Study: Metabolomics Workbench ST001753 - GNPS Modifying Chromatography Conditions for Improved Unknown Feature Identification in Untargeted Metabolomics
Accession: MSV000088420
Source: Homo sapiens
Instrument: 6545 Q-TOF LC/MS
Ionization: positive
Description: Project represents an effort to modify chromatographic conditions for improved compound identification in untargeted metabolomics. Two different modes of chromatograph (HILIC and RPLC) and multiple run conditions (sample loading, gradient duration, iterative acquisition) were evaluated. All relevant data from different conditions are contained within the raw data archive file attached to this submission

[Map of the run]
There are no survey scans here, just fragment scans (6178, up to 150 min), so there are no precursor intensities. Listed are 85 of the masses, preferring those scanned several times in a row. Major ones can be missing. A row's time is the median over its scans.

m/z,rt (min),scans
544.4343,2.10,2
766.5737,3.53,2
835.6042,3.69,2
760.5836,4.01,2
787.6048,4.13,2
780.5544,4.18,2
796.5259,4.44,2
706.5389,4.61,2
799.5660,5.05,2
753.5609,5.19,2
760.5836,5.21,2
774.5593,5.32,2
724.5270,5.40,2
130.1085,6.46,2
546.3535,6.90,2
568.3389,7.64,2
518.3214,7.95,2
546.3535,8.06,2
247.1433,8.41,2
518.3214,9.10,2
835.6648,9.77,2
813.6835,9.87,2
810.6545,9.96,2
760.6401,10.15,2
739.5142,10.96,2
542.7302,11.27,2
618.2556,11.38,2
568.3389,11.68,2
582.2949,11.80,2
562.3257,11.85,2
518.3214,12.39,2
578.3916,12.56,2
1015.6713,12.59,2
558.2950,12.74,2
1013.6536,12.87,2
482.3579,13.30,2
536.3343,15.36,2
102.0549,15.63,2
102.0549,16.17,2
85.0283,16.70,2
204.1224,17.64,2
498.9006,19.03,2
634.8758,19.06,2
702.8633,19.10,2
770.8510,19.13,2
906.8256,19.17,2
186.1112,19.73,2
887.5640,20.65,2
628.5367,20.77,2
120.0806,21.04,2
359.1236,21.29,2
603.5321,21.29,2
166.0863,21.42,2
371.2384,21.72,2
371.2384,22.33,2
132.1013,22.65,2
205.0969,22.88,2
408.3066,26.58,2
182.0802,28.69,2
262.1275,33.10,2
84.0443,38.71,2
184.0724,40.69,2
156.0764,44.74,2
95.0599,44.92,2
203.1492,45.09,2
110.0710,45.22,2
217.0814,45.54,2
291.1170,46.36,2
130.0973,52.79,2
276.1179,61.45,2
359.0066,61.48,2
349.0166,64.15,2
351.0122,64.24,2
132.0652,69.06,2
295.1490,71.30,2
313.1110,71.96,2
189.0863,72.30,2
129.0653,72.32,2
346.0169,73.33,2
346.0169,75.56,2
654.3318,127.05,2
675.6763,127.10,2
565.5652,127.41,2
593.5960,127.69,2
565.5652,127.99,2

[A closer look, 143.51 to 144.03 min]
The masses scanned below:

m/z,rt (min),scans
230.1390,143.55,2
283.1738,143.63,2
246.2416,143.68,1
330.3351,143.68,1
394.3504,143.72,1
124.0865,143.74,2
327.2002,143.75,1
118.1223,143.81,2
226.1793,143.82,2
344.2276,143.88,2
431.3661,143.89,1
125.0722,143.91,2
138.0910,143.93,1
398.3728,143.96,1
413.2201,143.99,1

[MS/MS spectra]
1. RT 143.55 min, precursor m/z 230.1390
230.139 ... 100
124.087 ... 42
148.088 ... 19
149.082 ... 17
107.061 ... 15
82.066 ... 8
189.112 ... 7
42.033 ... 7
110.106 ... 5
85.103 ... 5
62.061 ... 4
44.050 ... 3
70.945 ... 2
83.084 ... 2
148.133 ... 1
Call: The ion is C12H16N5+. Class: Diazines.
Annotated peaks: 230.139 = precursor; 149.082 = C7H9N4+ (loss of C5H7N); 124.087 = C6H10N3+ (loss of C6H6N2); 107.061 = C6H7N2+ (loss of C6H9N3); 82.066 = C5H8N+ (loss of C7H8N4); 44.050 = C2H6N+ (loss of C10H10N4); 42.033 = C2H4N+ (loss of C10H12N4)

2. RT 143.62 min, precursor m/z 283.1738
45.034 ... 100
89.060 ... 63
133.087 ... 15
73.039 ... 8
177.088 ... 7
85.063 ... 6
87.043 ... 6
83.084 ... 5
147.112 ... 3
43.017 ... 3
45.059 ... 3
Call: C12H26O7, seen as [M+H]+; assigned to Hexaethylene glycol, OCCOCCOCCOCCOCCOCCO. Class: Organooxygen compounds.
Candidates for C12H26O7 [M+H]+, with the chance of each: Hexaethylene glycol, OCCOCCOCCOCCOCCOCCO (95%); something else (5%)
Annotated peaks: 89.060 = C4H9O2+ (loss of C8H18O5); 87.043 = C4H7O2+; 45.034 = C2H5O+

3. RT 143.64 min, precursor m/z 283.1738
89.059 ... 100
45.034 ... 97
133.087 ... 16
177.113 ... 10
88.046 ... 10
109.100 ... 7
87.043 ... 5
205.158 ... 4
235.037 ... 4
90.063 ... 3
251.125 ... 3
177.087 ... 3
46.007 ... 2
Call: C12H26O7, seen as [M+H]+; assigned to Hexaethylene glycol, OCCOCCOCCOCCOCCOCCO. Class: Organooxygen compounds.
Candidates for C12H26O7 [M+H]+, with the chance of each: Hexaethylene glycol, OCCOCCOCCOCCOCCOCCO (94%); something else (6%)
Annotated peaks: 133.087 = C6H13O3+ (loss of C6H14O4); 89.059 = C4H9O2+ (loss of C8H18O5); 87.043 = C4H7O2+; 45.034 = C2H5O+

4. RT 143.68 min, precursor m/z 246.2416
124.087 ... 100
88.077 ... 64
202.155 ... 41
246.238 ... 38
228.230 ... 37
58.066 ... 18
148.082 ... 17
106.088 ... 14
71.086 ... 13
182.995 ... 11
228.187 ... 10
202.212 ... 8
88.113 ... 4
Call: The ion is C14H32NO2+.

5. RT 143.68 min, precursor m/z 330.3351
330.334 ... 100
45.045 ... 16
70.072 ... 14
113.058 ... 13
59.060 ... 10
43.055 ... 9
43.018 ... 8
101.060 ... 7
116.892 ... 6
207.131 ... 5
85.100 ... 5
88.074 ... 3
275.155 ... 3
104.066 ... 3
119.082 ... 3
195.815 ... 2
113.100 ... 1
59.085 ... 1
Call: Fragments with one fitting formula: 101.060 C5H9O2+, 59.060 C2H7N2+, 43.055 C3H7+, 43.018 C2H3O+.

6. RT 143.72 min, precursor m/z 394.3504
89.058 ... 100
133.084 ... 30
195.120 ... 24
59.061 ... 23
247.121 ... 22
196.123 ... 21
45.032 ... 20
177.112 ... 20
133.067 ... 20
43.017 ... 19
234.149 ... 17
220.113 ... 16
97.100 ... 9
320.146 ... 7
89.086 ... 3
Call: Tentative composition C21H48NO5+. This spectrum alone may not be enough to confirm it.

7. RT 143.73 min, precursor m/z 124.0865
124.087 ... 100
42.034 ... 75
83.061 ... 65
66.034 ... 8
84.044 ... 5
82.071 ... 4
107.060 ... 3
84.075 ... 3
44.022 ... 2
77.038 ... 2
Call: The ion is C6H10N3+.
Annotated peaks: 124.087 = precursor; 107.060 = C6H7N2+ (loss of NH3); 83.061 = C4H7N2+ (loss of C2H3N); 66.034 = C4H4N+ (loss of C2H6N2); 42.034 = C2H4N+ (loss of C4H6N2)

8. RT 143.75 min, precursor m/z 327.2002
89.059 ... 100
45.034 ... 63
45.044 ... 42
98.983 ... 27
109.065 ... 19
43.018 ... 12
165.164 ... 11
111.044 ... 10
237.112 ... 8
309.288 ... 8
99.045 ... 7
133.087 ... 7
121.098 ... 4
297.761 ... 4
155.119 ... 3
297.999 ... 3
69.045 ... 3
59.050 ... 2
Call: Likely heptaethylene glycol, OCCOCCOCCOCCOCCOCCOCCO or a close isomer (C14H30O8, [M+H]+). Class: Organooxygen compounds.
Candidates for C14H30O8 [M+H]+, with the chance of each: heptaethylene glycol, OCCOCCOCCOCCOCCOCCOCCO (45%); something else (55%)
Annotated peaks: 165.164 = C12H21+; 111.044 = C6H7O2+; 109.065 = C7H9O+; 89.059 = C4H9O2+; 45.034 = C2H5O+; 43.018 = C2H3O+

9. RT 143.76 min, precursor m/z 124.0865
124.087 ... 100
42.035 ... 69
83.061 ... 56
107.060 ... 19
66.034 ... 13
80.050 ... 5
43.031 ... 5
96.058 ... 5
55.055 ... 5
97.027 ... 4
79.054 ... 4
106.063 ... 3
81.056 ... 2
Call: The ion is C6H10N3+.
Annotated peaks: 124.087 = precursor; 107.060 = C6H7N2+ (loss of NH3); 83.061 = C4H7N2+ (loss of C2H3N); 80.050 = C5H6N+ (loss of CH4N2); 66.034 = C4H4N+ (loss of C2H6N2); 55.055 = C4H7+ (loss of C2H3N3); 42.035 = C2H4N+ (loss of C4H6N2)

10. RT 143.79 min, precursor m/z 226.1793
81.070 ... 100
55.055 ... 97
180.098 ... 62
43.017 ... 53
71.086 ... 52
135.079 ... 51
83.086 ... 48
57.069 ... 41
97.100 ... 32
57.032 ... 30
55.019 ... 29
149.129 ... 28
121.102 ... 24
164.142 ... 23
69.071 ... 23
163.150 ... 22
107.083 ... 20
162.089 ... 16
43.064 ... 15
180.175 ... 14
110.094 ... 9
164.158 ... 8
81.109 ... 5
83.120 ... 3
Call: The ion is C13H24NO2+.
Annotated peaks: 180.175 = C12H22N+ (loss of CH2O2); 121.102 = C9H13+ (loss of C4H11NO2); 97.100 = C7H13+ (loss of C6H11NO2); 83.086 = C6H11+ (loss of C7H13NO2); 81.070 = C6H9+ (loss of C7H15NO2); 71.086 = C5H11+ (loss of C8H13NO2); 57.069 = C4H9+ (loss of C9H15NO2); 55.055 = C4H7+ (loss of C9H17NO2)

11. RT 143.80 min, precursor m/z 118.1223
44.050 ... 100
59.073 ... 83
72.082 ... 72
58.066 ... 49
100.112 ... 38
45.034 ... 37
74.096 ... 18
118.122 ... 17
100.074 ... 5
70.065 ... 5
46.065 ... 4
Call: [M+H]+ of N,N-Diethylethanolamine (C6H15NO); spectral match. CCN(CC)CCO. Class: Organic nitrogen compounds / Organonitrogen compounds.
Annotated peaks: 118.122 = precursor; 100.112 = C6H14N+ (loss of H2O); 74.096 = C4H12N+ (loss of C2H4O); 72.082 = C4H10N+ (loss of C2H6O); 70.065 = C4H8N+; 58.066 = C3H8N+ (loss of C3H8O); 46.065 = C2H8N+ (loss of C4H8O); 45.034 = C2H5O+ (loss of C4H11N); 44.050 = C2H6N+ (loss of C4H10O)

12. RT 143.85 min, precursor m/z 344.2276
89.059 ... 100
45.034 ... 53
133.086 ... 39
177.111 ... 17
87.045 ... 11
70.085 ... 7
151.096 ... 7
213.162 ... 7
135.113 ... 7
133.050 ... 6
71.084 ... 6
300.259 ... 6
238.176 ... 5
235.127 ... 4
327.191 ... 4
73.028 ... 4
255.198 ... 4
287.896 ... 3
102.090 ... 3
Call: C14H30O8, seen as [M+NH4]+; assigned to heptaethylene glycol, OCCOCCOCCOCCOCCOCCOCCO. Class: Organooxygen compounds.
Candidates for C14H30O8 [M+NH4]+, with the chance of each: heptaethylene glycol, OCCOCCOCCOCCOCCOCCOCCO (92%); something else (8%)
Annotated peaks: 151.096 = C6H15O4+ (loss of C8H19NO4); 133.086 = C6H13O3+; 133.050 = C5H9O4+; 89.059 = C4H9O2+; 45.034 = C2H5O+

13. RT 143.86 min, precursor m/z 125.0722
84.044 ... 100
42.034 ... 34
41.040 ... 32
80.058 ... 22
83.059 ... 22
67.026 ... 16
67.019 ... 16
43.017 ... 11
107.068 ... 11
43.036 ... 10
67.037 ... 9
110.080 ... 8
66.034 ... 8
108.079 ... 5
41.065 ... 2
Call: Fragments with one fitting formula: 84.044 C4H6NO+, 66.034 C4H4N+, 43.017 C2H3O+, 42.034 C2H4N+.

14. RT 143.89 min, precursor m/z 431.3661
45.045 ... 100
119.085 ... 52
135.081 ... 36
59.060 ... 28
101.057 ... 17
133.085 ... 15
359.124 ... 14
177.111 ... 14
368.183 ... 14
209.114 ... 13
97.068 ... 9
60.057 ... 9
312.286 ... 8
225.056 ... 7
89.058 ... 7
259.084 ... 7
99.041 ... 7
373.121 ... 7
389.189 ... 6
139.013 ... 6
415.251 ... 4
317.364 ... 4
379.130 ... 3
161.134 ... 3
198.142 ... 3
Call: Fragments with one fitting formula: 139.013 C5H3N2O3+, 135.081 C9H11O+, 119.085 C9H11+, 59.060 C2H7N2+.

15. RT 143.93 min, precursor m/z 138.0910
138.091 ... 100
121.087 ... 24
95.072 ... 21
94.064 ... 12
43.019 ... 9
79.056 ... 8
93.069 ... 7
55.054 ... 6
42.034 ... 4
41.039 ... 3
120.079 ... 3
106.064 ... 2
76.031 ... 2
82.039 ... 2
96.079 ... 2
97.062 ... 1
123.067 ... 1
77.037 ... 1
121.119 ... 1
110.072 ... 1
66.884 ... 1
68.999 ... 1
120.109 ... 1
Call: Ion C8H12NO+, likely [M+H]+ of C8H11NO; structure open.
Candidates, with the chance of each: 2,4,6-Trimethylpyridine 1-oxide, Cc1cc(C)[n+]([O-])c(C)c1 as [M+H]+ (25%); 1-hydroxy-2,4,5-trimethylpyridin-1-ium, Cc1cc(C)[n+](O)cc1C as [M]+ (13%); 1-hydroxy-2,3,6-trimethylpyridin-1-ium, Cc1ccc(C)[n+](O)c1C as [M]+ (9%); 1-hydroxy-2,3,4-trimethylpyridin-1-ium, Cc1cc[n+](O)c(C)c1C as [M]+ (7%); 2,3,5-trimethyl-1-oxidopyridin-1-ium, Cc1cc(C)c(C)[n+]([O-])c1 as [M+H]+ (4%); something else (42%)
Annotated peaks: 138.091 = precursor; 121.087 = C8H11N+•; 106.064 = C7H8N+ (loss of CH4O); 94.064 = C6H8N+ (loss of C2H4O); 93.069 = C7H9+ (loss of CH3NO); 55.054 = C4H7+ (loss of C4H5NO); 43.019 = C2H3O+ (loss of C6H9N); 42.034 = C2H4N+ (loss of C6H8O); 41.039 = C3H5+ (loss of C5H7NO)

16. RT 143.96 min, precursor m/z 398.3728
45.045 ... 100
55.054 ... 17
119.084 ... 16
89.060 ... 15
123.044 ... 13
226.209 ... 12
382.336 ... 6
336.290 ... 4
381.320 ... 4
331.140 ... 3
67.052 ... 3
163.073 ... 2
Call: Fragments with one fitting formula: 89.060 C4H9O2+, 55.054 C4H7+. Ranked ion formulas (unconfirmed): C23H48N3O2+ 0.48.

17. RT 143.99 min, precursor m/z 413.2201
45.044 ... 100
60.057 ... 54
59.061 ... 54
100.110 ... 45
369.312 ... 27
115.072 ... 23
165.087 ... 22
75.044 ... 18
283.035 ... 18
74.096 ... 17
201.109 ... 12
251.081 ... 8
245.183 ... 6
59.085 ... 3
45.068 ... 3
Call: Fragments with one fitting formula: 75.044 C3H7O2+, 74.096 C4H12N+, 59.061 C2H7N2+.

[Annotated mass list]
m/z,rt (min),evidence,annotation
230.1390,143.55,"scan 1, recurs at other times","C12H16N5+ (perhaps background, or a peak's tail)"
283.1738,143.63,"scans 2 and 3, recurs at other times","Hexaethylene glycol, C12H26O7 [M+H]+, usually a lab contaminant (perhaps background, or a peak's tail)"
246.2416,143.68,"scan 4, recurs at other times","probably C14H32NO2+ (perhaps background, or a peak's tail)"
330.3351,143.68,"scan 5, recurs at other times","unknown (perhaps background, or a peak's tail)"
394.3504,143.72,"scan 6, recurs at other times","tentatively C21H48NO5+ (perhaps background, or a peak's tail)"
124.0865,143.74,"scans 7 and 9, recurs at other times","C6H10N3+ (perhaps background, or a peak's tail)"
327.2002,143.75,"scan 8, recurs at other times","likely heptaethylene glycol or an isomer, C14H30O8 [M+H]+, usually a lab contaminant (perhaps background, or a peak's tail)"
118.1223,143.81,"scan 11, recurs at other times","putatively N,N-Diethylethanolamine, C6H15NO [M+H]+, usually a lab contaminant (perhaps background, or a peak's tail)"
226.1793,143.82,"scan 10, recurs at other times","C13H24NO2+ (perhaps background, or a peak's tail)"
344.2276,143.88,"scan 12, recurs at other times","heptaethylene glycol, C14H30O8 [M+NH4]+, usually a lab contaminant (perhaps background, or a peak's tail)"
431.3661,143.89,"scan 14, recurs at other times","unknown (perhaps background, or a peak's tail)"
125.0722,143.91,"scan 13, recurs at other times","unknown (perhaps background, or a peak's tail)"
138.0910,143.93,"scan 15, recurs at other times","probably C8H11NO [M+H]+ (perhaps background, or a peak's tail)"
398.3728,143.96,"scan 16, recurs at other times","unknown (perhaps background, or a peak's tail)"
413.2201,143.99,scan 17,unknown